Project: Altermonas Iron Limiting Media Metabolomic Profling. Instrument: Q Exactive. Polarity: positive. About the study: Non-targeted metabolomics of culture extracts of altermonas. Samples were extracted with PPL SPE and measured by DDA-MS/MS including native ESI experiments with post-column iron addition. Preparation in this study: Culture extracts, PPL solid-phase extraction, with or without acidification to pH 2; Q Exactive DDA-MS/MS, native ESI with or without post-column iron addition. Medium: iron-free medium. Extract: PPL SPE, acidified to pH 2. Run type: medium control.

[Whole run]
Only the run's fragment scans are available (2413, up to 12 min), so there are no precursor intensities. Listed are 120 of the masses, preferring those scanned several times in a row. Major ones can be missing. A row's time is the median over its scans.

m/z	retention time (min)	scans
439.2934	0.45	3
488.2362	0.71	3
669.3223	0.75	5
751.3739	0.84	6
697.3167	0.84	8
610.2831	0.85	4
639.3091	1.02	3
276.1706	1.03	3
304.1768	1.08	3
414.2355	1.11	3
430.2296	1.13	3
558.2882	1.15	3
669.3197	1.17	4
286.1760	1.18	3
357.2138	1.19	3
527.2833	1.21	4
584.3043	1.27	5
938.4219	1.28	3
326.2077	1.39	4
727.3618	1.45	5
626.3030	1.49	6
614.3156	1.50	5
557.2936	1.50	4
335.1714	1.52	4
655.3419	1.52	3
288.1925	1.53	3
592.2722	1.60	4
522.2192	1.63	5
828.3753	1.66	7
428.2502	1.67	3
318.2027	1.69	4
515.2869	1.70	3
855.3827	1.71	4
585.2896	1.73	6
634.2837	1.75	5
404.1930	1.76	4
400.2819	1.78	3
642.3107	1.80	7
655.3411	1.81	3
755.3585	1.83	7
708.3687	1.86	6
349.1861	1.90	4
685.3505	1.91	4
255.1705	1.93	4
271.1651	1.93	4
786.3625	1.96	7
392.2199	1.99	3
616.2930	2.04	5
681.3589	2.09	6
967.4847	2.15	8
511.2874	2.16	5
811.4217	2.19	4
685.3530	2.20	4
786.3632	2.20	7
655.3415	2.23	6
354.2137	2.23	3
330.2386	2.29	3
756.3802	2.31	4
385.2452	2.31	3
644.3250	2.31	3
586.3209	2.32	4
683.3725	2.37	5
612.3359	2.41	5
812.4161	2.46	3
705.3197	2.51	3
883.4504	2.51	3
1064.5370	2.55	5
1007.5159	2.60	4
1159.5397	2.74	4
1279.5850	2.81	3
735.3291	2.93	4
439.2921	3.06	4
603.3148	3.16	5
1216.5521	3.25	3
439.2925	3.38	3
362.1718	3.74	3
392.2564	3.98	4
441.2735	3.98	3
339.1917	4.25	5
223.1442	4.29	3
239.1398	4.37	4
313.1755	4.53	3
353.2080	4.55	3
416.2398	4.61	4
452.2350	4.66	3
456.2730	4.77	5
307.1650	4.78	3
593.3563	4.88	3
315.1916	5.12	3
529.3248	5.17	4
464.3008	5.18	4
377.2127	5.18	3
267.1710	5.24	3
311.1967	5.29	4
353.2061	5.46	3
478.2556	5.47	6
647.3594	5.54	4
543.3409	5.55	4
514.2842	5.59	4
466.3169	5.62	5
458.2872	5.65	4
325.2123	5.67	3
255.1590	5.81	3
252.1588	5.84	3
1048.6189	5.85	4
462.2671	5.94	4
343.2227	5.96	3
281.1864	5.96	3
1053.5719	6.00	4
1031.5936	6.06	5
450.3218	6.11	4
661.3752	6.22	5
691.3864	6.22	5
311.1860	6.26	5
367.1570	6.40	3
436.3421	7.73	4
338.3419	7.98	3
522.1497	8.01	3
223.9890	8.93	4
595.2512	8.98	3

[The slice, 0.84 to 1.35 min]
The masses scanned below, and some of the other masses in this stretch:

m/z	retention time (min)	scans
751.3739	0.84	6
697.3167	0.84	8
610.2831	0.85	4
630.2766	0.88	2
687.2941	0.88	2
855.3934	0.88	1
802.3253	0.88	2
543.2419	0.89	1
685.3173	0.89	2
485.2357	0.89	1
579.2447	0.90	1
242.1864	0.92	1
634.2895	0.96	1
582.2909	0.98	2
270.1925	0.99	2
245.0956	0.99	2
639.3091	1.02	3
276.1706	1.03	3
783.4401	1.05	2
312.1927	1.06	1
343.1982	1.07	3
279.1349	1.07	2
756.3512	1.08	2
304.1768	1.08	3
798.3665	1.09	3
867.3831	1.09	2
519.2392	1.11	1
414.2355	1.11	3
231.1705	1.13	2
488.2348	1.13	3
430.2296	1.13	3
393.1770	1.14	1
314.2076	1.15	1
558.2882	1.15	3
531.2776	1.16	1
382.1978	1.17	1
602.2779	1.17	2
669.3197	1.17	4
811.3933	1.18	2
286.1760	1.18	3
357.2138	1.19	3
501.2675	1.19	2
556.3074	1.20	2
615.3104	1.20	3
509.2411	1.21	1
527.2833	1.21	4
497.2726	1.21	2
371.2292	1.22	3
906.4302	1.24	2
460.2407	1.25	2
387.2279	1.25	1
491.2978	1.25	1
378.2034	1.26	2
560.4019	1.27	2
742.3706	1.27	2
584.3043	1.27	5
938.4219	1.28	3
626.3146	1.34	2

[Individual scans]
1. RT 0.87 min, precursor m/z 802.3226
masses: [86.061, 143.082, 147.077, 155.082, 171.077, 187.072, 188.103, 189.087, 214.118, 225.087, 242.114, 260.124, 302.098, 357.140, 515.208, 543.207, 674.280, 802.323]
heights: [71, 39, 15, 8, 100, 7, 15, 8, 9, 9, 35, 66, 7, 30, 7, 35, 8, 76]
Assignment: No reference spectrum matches. No confident formula. Fragments with one fitting formula: 171.077 C7H11N2O3+, 147.077 C5H11N2O3+, 143.082 C6H11N2O2+, 86.061 C4H8NO+.

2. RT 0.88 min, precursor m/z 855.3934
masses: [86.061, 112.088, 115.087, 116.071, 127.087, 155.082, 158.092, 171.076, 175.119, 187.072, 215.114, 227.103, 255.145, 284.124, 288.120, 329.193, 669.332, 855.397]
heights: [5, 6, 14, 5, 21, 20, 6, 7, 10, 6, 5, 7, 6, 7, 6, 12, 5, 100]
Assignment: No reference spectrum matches. No confident formula. Fragments with one fitting formula: 171.076 C7H11N2O3+, 127.087 C6H11N2O+, 116.071 C5H10NO2+, 115.087 C5H11N2O+, 86.061 C4H8NO+.

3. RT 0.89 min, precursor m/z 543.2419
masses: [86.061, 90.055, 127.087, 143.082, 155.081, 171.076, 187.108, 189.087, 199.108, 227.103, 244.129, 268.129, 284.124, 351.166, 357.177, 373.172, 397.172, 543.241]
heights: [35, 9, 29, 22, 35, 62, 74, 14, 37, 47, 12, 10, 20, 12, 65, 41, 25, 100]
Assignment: Ion C22H35N6O10+, likely [M+H]+ of C22H34N6O10; structure open.
Assigned peaks:
  m/z 86.061 C4H8NO+
  m/z 90.055 C3H8NO2+
  m/z 127.087 C6H11N2O+
  m/z 143.082 C6H11N2O2+
  m/z 155.081 C7H11N2O2+
  m/z 171.076 C7H11N2O3+
  m/z 187.108 C8H15N2O3+
  m/z 189.087 C7H13N2O4+
  m/z 199.108 C9H15N2O3+
  m/z 227.103 C10H15N2O4+
  m/z 244.129 C10H18N3O4+
  m/z 268.129 C12H18N3O4+
  m/z 284.124 C12H18N3O5+
  m/z 373.172 C15H25N4O7+
  m/z 397.172 C17H25N4O7+
  m/z 543.241 precursor
Chance of each structure for C22H34N6O10 [M+H]+:
  15% CC(NC(=O)CNC(=O)C(CCC(=O)O)NC(=O)C1CCCN1C(=O)CNC(=O)C1CC(O)CN1)C(=O)O (in silico)
  85% none of these

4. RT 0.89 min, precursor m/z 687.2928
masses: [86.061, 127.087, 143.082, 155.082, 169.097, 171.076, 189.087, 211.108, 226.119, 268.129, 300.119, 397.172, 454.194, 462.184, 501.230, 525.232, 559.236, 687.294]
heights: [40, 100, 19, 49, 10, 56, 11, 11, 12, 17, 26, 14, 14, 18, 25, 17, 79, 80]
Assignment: Ion C27H43N8O13+, likely [M+H]+ of C27H42N8O13; structure open.
Assigned peaks:
  m/z 86.061 C4H8NO+
  m/z 127.087 C6H11N2O+
  m/z 143.082 C6H11N2O2+
  m/z 155.082 C7H11N2O2+
  m/z 169.097 C8H13N2O2+
  m/z 171.076 C7H11N2O3+
  m/z 189.087 C7H13N2O4+
  m/z 211.108 C10H15N2O3+
  m/z 226.119 C10H16N3O3+
  m/z 268.129 C12H18N3O4+
  m/z 462.184 C17H28N5O10+
  m/z 687.294 precursor

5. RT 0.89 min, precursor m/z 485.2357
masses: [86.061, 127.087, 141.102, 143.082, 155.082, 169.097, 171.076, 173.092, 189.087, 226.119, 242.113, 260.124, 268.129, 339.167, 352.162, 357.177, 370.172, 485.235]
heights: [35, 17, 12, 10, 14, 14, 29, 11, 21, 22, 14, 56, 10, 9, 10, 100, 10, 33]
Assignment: Ion C20H33N6O8+, likely [M+H]+ of C20H32N6O8; structure open.
Assigned peaks:
  m/z 86.061 C4H8NO+
  m/z 127.087 C6H11N2O+
  m/z 141.102 C7H13N2O+
  m/z 143.082 C6H11N2O2+
  m/z 155.082 C7H11N2O2+
  m/z 169.097 C8H13N2O2+
  m/z 171.076 C7H11N2O3+
  m/z 173.092 C7H13N2O3+
  m/z 189.087 C7H13N2O4+
  m/z 226.119 C10H16N3O3+
  m/z 242.113 C10H16N3O4+
  m/z 260.124 C10H18N3O5+
  m/z 268.129 C12H18N3O4+
  m/z 339.167 C15H23N4O5+
  m/z 352.162 C15H22N5O5+
  m/z 357.177 C15H25N4O6+
  m/z 370.172 C15H24N5O6+
  m/z 485.235 precursor

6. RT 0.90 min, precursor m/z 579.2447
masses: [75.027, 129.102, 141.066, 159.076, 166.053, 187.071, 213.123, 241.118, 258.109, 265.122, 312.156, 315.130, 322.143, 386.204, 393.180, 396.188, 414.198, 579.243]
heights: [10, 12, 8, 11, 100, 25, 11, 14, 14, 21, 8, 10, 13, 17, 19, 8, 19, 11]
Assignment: Ion C22H39N6O10S+, likely [M+H]+ of C22H38N6O10S; structure open.
Assigned peaks:
  m/z 75.027 C3H7S+
  m/z 129.102 C6H13N2O+
  m/z 141.066 C6H9N2O2+
  m/z 159.076 C6H11N2O3+
  m/z 166.053 C5H12NO3S+
  m/z 187.071 C7H11N2O4+
  m/z 213.123 C10H17N2O3+
  m/z 241.118 C11H17N2O4+
  m/z 258.109 C10H16N3O5+
  m/z 312.156 C14H22N3O5+
  m/z 393.180 C15H29N4O6S+
  m/z 579.243 precursor

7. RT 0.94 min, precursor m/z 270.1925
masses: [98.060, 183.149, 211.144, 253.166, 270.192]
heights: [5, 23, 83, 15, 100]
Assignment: Tentatively cyclo(L-Leu-Arg), CC(C)CC1NC(=O)C(CCCNC(=N)N)NC1=O or a related isomer (C12H23N5O2, [M+H]+).
Assigned peaks:
  m/z 98.060 C5H8NO+
  m/z 183.149 C10H19N2O+ (loss of C2H5N3O)
  m/z 211.144 C11H19N2O2+ (loss of CH5N3)
  m/z 253.166 C12H21N4O2+ (loss of NH3)
  m/z 270.192 precursor
Chance of each structure for C12H23N5O2 [M+H]+:
  36% cyclo(L-Leu-Arg), CC(C)CC1NC(=O)C(CCCNC(=N)N)NC1=O
  8% CCC(C)C1NC(=O)C(CCCNC(=N)N)NC1=O (in silico)
  56% none of these

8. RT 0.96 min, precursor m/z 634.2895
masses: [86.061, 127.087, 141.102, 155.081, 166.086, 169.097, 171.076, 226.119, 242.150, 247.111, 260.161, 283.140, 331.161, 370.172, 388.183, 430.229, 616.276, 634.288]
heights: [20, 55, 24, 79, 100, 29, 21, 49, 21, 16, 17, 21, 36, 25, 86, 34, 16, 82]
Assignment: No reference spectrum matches. No confident formula. Fragments with one fitting formula: 171.076 C7H11N2O3+, 86.061 C4H8NO+.

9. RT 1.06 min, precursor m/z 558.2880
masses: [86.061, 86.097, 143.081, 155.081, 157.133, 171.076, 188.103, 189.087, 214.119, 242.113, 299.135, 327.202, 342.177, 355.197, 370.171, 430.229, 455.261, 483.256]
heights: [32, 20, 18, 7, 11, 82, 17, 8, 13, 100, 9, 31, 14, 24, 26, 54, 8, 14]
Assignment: Ion C23H40N7O9+, likely [M+H]+ of C23H39N7O9; structure open.
Assigned peaks:
  m/z 86.061 C4H8NO+
  m/z 86.097 C5H12N+
  m/z 143.081 C6H11N2O2+
  m/z 155.081 C7H11N2O2+
  m/z 157.133 C8H17N2O+
  m/z 171.076 C7H11N2O3+
  m/z 188.103 C7H14N3O3+
  m/z 189.087 C7H13N2O4+
  m/z 214.119 C9H16N3O3+
  m/z 242.113 C10H16N3O4+
  m/z 370.171 C15H24N5O6+
  m/z 430.229 C18H32N5O7+
  m/z 455.261 C20H35N6O6+
  m/z 483.256 C21H35N6O7+ (loss of C2H5NO2)

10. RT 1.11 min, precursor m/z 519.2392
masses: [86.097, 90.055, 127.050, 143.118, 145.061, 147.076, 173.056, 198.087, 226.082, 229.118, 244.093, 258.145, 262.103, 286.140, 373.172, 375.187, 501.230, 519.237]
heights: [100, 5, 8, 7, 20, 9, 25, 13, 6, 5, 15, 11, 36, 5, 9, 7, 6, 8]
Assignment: Ion C20H35N6O10+, likely [M+H]+ of C20H34N6O10; structure open.
Assigned peaks:
  m/z 86.097 C5H12N+
  m/z 90.055 C3H8NO2+
  m/z 127.050 C5H7N2O2+
  m/z 143.118 C7H15N2O+
  m/z 145.061 C5H9N2O3+
  m/z 147.076 C5H11N2O3+
  m/z 173.056 C6H9N2O4+
  m/z 198.087 C8H12N3O3+
  m/z 226.082 C9H12N3O4+
  m/z 229.118 C10H17N2O4+
  m/z 244.093 C9H14N3O5+
  m/z 258.145 C11H20N3O4+
  m/z 262.103 C9H16N3O6+
  m/z 286.140 C12H20N3O5+
  m/z 373.172 C15H25N4O7+
  m/z 375.187 C15H27N4O7+
  m/z 501.230 C20H33N6O9+ (loss of H2O)
  m/z 519.237 precursor

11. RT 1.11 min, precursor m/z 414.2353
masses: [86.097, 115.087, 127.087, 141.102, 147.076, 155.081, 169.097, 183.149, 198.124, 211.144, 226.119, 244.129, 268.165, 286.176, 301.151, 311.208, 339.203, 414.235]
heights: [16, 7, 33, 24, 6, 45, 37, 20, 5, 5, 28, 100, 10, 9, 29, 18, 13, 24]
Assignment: Ion C18H32N5O6+, likely [M+H]+ of C18H31N5O6; structure open. Class: Polypeptides.
Assigned peaks:
  m/z 86.097 C5H12N+
  m/z 115.087 C5H11N2O+
  m/z 127.087 C6H11N2O+
  m/z 141.102 C7H13N2O+
  m/z 147.076 C5H11N2O3+
  m/z 155.081 C7H11N2O2+
  m/z 169.097 C8H13N2O2+
  m/z 183.149 C10H19N2O+
  m/z 198.124 C9H16N3O2+
  m/z 211.144 C11H19N2O2+
  m/z 226.119 C10H16N3O3+
  m/z 244.129 C10H18N3O4+
  m/z 268.165 C13H22N3O3+
  m/z 286.176 C13H24N3O4+
  m/z 301.151 C12H21N4O5+
  m/z 311.208 C15H27N4O3+
  m/z 339.203 C16H27N4O4+ (loss of C2H5NO2)
  m/z 414.235 precursor

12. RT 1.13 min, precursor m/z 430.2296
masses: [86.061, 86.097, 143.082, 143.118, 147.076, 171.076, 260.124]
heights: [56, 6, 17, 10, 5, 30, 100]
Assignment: Ion C18H32N5O7+, likely [M+H]+ of C18H31N5O7; structure open.
Assigned peaks:
  m/z 86.061 C4H8NO+
  m/z 86.097 C5H12N+
  m/z 143.082 C6H11N2O2+
  m/z 143.118 C7H15N2O+
  m/z 147.076 C5H11N2O3+
  m/z 171.076 C7H11N2O3+
  m/z 260.124 C10H18N3O5+
Chance of each structure for C18H31N5O7 [M+H]+:
  8% CC(C)CC(NC(=O)CN)C(=O)N1CC(O)CC1C(=O)NCC(=O)NC(C)C(=O)O (in silico)
  3% CCC(C)C(NC(=O)CN)C(=O)N1CC(O)CC1C(=O)NCC(=O)NC(C)C(=O)O (in silico)
  89% none of these

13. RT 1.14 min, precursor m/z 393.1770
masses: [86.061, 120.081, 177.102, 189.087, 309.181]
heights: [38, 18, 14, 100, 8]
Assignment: Ion C18H25N4O6+, likely [M+H]+ of C18H24N4O6; structure open.
Assigned peaks:
  m/z 86.061 C4H8NO+
  m/z 120.081 C8H10N+
  m/z 177.102 C10H13N2O+
  m/z 189.087 C7H13N2O4+
  m/z 309.181 C16H25N2O4+ (loss of C2N2O2)
Chance of each structure for C18H24N4O6 [M+H]+:
  19% NC(Cc1ccccc1)C(=O)NCC(=O)N1CC(O)CC1C(=O)NCC(=O)O (in silico)
  3% NCC(=O)NC(Cc1ccccc1)C(=O)N1CC(O)CC1C(=O)NCC(=O)O (in silico)
  78% none of these

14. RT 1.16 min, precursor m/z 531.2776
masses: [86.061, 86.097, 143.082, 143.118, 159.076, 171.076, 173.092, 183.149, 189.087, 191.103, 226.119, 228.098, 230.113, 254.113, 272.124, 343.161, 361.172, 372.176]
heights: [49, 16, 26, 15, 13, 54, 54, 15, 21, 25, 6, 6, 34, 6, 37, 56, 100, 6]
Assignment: Ion C22H39N6O9+, likely [M+H]+ of C22H38N6O9; structure open. Class: Carboxylic acids and derivatives.
Assigned peaks:
  m/z 86.061 C4H8NO+
  m/z 86.097 C5H12N+
  m/z 143.082 C6H11N2O2+
  m/z 143.118 C7H15N2O+
  m/z 159.076 C6H11N2O3+
  m/z 171.076 C7H11N2O3+
  m/z 173.092 C7H13N2O3+
  m/z 183.149 C10H19N2O+
  m/z 189.087 C7H13N2O4+
  m/z 191.103 C7H15N2O4+
  m/z 226.119 C10H16N3O3+
  m/z 228.098 C9H14N3O4+
  m/z 230.113 C9H16N3O4+
  m/z 254.113 C11H16N3O4+
  m/z 272.124 C11H18N3O5+
  m/z 343.161 C14H23N4O6+
  m/z 361.172 C14H25N4O7+
  m/z 372.176 C16H26N3O7+

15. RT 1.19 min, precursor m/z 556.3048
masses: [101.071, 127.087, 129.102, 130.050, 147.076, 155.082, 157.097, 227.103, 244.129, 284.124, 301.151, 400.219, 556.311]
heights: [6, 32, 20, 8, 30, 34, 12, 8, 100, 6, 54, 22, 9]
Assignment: Ion C24H42N7O8+, likely [M+H]+ of C24H41N7O8; structure open.
Assigned peaks:
  m/z 101.071 C4H9N2O+
  m/z 127.087 C6H11N2O+
  m/z 129.102 C6H13N2O+
  m/z 130.050 C5H8NO3+
  m/z 147.076 C5H11N2O3+
  m/z 155.082 C7H11N2O2+
  m/z 157.097 C7H13N2O2+
  m/z 227.103 C10H15N2O4+
  m/z 244.129 C10H18N3O4+
  m/z 301.151 C12H21N4O5+
  m/z 400.219 C17H30N5O6+
  m/z 556.311 precursor

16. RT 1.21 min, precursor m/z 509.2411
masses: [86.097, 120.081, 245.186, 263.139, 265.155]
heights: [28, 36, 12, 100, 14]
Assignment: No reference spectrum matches. No confident formula. Fragments with one fitting formula: 120.081 C8H10N+, 86.097 C5H12N+. Possible markers: 120.081 (phenylalanine immonium), 86.097 (leucine or isoleucine immonium).

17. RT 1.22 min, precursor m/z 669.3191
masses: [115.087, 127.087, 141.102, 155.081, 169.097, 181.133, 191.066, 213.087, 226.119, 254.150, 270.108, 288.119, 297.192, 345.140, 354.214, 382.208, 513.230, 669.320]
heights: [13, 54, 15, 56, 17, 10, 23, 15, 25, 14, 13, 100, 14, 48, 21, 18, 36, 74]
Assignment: Ion formula probably C28H45N8O11+.
Assigned peaks:
  m/z 115.087 C5H11N2O+
  m/z 127.087 C6H11N2O+
  m/z 141.102 C7H13N2O+
  m/z 155.081 C7H11N2O2+
  m/z 169.097 C8H13N2O2+
  m/z 181.133 C10H17N2O+
  m/z 191.066 C6H11N2O5+
  m/z 213.087 C9H13N2O4+
  m/z 226.119 C10H16N3O3+
  m/z 254.150 C12H20N3O3+
  m/z 669.320 precursor

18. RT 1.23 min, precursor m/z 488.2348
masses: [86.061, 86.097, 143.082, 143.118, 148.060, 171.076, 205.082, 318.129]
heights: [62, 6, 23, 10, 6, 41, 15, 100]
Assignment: Tentatively CC(C)CC(NC(=O)CN)C(=O)N1CC(O)CC1C(=O)NCC(=O)NC(CCC(=O)O)C(=O)O or a related isomer (C20H33N5O9, [M+H]+). Class: Carboxylic acids and derivatives.
Assigned peaks:
  m/z 86.061 C4H8NO+
  m/z 86.097 C5H12N+
  m/z 143.082 C6H11N2O2+
  m/z 143.118 C7H15N2O+
  m/z 148.060 C5H10NO4+
  m/z 171.076 C7H11N2O3+
  m/z 205.082 C7H13N2O5+
  m/z 318.129 C12H20N3O7+
Chance of each structure for C20H33N5O9 [M+H]+:
  41% CC(C)CC(NC(=O)CN)C(=O)N1CC(O)CC1C(=O)NCC(=O)NC(CCC(=O)O)C(=O)O
  4% CCC(C)C(NC(=O)CN)C(=O)N1CC(O)CC1C(=O)NCC(=O)NC(CCC(=O)O)C(=O)O (in silico)
  55% none of these

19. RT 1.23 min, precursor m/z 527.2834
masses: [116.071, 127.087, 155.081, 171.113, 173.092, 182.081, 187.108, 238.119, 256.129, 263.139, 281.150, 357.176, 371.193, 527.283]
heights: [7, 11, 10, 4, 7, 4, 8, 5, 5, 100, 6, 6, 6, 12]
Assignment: Ion C23H39N6O8+, likely [M+H]+ of C23H38N6O8; structure open. Class: Polypeptides. A better scan would help confirm this.
Assigned peaks:
  m/z 116.071 C5H10NO2+
  m/z 127.087 C6H11N2O+
  m/z 155.081 C7H11N2O2+
  m/z 171.113 C8H15N2O2+
  m/z 173.092 C7H13N2O3+
  m/z 182.081 C9H12NO3+
  m/z 187.108 C8H15N2O3+
  m/z 238.119 C11H16N3O3+
  m/z 256.129 C11H18N3O4+
  m/z 263.139 C14H19N2O3+
  m/z 357.176 C15H25N4O6+
  m/z 371.193 C16H27N4O6+
  m/z 527.283 precursor
Chance of each structure for C23H38N6O8 [M+H]+:
  7% CC(C)CC(NC(=O)CN)C(=O)NC(C)C(=O)NCC(=O)N1CCCC1C(=O)N1C(O)CCC1C(=O)O
  4% CC(C)CC(NC(=O)CN)C(=O)NC(C)C(=O)NCC(=O)N1CCCC1C(=O)N1CC(O)CC1C(=O)O (in silico)
  89% none of these

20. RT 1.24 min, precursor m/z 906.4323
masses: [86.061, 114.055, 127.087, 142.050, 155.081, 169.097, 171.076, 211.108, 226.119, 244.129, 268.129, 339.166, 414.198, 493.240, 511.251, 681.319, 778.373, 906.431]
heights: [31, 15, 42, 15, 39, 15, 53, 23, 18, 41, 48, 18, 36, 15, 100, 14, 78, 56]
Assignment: Ion formula probably C39H60N11O14+.
Assigned peaks:
  m/z 86.061 C4H8NO+
  m/z 114.055 C5H8NO2+
  m/z 127.087 C6H11N2O+
  m/z 142.050 C6H8NO3+
  m/z 155.081 C7H11N2O2+
  m/z 169.097 C8H13N2O2+
  m/z 171.076 C7H11N2O3+
  m/z 211.108 C10H15N2O3+
  m/z 226.119 C10H16N3O3+
  m/z 244.129 C10H18N3O4+
  m/z 268.129 C12H18N3O4+
  m/z 906.431 precursor

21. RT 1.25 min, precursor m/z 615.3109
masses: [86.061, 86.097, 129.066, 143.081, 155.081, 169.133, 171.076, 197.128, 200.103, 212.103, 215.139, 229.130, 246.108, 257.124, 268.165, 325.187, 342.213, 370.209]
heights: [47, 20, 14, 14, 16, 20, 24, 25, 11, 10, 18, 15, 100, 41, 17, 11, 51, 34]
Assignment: Ion formula probably C25H43N8O10+.
Assigned peaks:
  m/z 86.061 C4H8NO+
  m/z 86.097 C5H12N+
  m/z 129.066 C5H9N2O2+
  m/z 143.081 C6H11N2O2+
  m/z 155.081 C7H11N2O2+
  m/z 169.133 C9H17N2O+
  m/z 171.076 C7H11N2O3+
  m/z 197.128 C10H17N2O2+
  m/z 200.103 C8H14N3O3+
  m/z 212.103 C9H14N3O3+
  m/z 215.139 C10H19N2O3+
  m/z 229.130 C9H17N4O3+
  m/z 246.108 C9H16N3O5+
  m/z 268.165 C13H22N3O3+

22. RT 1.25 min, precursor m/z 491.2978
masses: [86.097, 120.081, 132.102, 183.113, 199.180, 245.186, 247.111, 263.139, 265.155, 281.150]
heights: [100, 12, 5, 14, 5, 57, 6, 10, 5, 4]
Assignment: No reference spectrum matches. Formula candidates: C23H43N2O9+, score 0.16; C24H47N2O4S2+, score 0.12. Fragments with one fitting formula: 120.081 C8H10N+, 86.097 C5H12N+. Possible markers: 86.097 (leucine or isoleucine immonium).

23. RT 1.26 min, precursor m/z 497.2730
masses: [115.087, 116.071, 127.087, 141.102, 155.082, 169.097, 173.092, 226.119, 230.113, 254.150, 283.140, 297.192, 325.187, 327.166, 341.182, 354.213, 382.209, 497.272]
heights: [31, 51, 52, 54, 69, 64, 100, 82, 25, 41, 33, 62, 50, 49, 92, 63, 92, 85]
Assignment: Ion C22H37N6O7+, likely [M+H]+ of C22H36N6O7; structure open.
Assigned peaks:
  m/z 115.087 C5H11N2O+
  m/z 116.071 C5H10NO2+
  m/z 127.087 C6H11N2O+
  m/z 141.102 C7H13N2O+
  m/z 155.082 C7H11N2O2+
  m/z 169.097 C8H13N2O2+
  m/z 173.092 C7H13N2O3+
  m/z 226.119 C10H16N3O3+
  m/z 230.113 C9H16N3O4+
  m/z 254.150 C12H20N3O3+
  m/z 283.140 C12H19N4O4+
  m/z 325.187 C15H25N4O4+
  m/z 327.166 C14H23N4O5+
  m/z 341.182 C15H25N4O5+
  m/z 354.213 C16H28N5O4+
  m/z 382.209 C17H28N5O5+
  m/z 497.272 precursor
Chance of each structure for C22H36N6O7 [M+H]+:
  10% CC(NC(=O)C1CCCN1C(=O)CNC(=O)C(N)C(C)C)C(=O)NCC(=O)N1CCCC1C(=O)O (in silico)
  90% none of these

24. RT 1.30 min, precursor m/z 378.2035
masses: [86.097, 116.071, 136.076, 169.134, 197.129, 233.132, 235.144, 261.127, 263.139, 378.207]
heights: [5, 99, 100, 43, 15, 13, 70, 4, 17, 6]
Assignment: Ion C19H28N3O5+, likely [M+H]+ of C19H27N3O5; structure open. Class: Carboxylic acids and derivatives.
Assigned peaks:
  m/z 86.097 C5H12N+
  m/z 116.071 C5H10NO2+
  m/z 136.076 C8H10NO+
  m/z 169.134 C9H17N2O+
  m/z 197.129 C10H17N2O2+
  m/z 233.132 C18H17+
  m/z 235.144 C13H19N2O2+
  m/z 263.139 C14H19N2O3+
  m/z 378.207 precursor
Chance of each structure for C19H27N3O5 [M+H]+:
  27% Val-Tyr-Pro, CC(C)C(N)C(=O)NC(Cc1ccc(O)cc1)C(=O)N1CCCC1C(=O)O
  20% Tyr-Val-Pro, CC(C)C(NC(=O)C(N)Cc1ccc(O)cc1)C(=O)N1CCCC1C(=O)O
  53% none of these

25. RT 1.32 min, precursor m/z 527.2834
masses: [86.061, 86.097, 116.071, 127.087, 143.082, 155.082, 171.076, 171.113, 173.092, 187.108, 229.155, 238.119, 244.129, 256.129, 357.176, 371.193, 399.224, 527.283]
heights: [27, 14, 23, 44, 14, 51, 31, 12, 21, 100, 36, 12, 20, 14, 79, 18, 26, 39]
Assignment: Ion C23H39N6O8+, likely [M+H]+ of C23H38N6O8; structure open. A better scan would help confirm this.
Assigned peaks:
  m/z 86.061 C4H8NO+
  m/z 86.097 C5H12N+
  m/z 116.071 C5H10NO2+
  m/z 127.087 C6H11N2O+
  m/z 143.082 C6H11N2O2+
  m/z 155.082 C7H11N2O2+
  m/z 171.076 C7H11N2O3+
  m/z 171.113 C8H15N2O2+
  m/z 173.092 C7H13N2O3+
  m/z 187.108 C8H15N2O3+
  m/z 229.155 C11H21N2O3+
  m/z 238.119 C11H16N3O3+
  m/z 244.129 C10H18N3O4+
  m/z 256.129 C11H18N3O4+
  m/z 357.176 C15H25N4O6+
  m/z 371.193 C16H27N4O6+
  m/z 399.224 C18H31N4O6+
  m/z 527.283 precursor
Chance of each structure for C23H38N6O8 [M+H]+:
  8% CC(C)CC(NC(=O)CN)C(=O)NC(C)C(=O)NCC(=O)N1CCCC1C(=O)N1C(O)CCC1C(=O)O
  4% CC(C)CC(NC(=O)CN)C(=O)NC(C)C(=O)NCC(=O)N1CCCC1C(=O)N1CC(O)CC1C(=O)O (in silico)
  88% none of these

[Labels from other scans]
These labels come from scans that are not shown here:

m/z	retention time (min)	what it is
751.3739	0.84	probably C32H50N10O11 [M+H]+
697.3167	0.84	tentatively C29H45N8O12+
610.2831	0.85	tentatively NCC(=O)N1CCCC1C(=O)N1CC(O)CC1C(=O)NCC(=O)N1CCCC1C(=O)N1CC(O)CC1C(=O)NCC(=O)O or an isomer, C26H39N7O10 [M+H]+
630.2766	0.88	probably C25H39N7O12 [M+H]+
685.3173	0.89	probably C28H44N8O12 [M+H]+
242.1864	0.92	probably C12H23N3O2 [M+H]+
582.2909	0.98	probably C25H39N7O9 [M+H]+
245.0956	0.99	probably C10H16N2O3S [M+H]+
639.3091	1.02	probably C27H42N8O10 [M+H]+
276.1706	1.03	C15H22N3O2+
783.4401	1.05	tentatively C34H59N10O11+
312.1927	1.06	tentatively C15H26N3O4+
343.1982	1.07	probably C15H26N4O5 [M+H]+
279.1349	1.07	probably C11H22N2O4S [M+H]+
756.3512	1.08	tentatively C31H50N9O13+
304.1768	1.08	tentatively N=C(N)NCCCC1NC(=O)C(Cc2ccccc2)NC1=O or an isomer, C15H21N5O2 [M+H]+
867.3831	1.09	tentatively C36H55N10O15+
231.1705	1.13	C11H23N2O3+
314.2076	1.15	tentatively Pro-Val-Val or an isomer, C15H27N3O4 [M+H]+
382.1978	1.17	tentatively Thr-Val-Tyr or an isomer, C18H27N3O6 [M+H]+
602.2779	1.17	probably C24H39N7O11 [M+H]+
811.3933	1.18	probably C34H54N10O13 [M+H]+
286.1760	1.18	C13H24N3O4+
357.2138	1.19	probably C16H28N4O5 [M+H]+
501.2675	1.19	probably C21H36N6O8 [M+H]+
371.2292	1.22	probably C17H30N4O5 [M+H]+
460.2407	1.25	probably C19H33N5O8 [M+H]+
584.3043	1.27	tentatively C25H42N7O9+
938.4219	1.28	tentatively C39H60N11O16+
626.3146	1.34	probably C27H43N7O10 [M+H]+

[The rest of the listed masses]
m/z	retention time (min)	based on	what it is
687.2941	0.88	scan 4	probably C27H42N8O13 [M+H]+
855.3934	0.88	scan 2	unlabelled
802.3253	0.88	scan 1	unlabelled
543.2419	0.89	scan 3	probably C22H34N6O10 [M+H]+
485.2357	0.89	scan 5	probably C20H32N6O8 [M+H]+
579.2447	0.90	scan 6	probably C22H38N6O10S [M+H]+
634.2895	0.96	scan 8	unlabelled
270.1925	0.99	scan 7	tentatively cyclo(L-Leu-Arg) or an isomer, C12H23N5O2 [M+H]+
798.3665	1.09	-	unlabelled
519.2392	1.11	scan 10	probably C20H34N6O10 [M+H]+
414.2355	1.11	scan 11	probably C18H31N5O6 [M+H]+
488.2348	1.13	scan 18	tentatively CC(C)CC(NC(=O)CN)C(=O)N1CC(O)CC1C(=O)NCC(=O)NC(CCC(=O)O)C(=O)O or an isomer, C20H33N5O9 [M+H]+
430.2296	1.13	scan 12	probably C18H31N5O7 [M+H]+
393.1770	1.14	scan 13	probably C18H24N4O6 [M+H]+
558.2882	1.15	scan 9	probably C23H39N7O9 [M+H]+
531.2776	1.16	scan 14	probably C22H38N6O9 [M+H]+
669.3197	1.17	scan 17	tentatively C28H45N8O11+
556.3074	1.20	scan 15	probably C24H41N7O8 [M+H]+
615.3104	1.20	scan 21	tentatively C25H43N8O10+
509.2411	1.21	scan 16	unlabelled
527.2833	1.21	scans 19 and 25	probably C23H38N6O8 [M+H]+
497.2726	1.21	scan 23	probably C22H36N6O7 [M+H]+
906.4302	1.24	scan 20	tentatively C39H60N11O14+
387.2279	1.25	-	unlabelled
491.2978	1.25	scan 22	unlabelled
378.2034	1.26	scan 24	probably C19H27N3O5 [M+H]+
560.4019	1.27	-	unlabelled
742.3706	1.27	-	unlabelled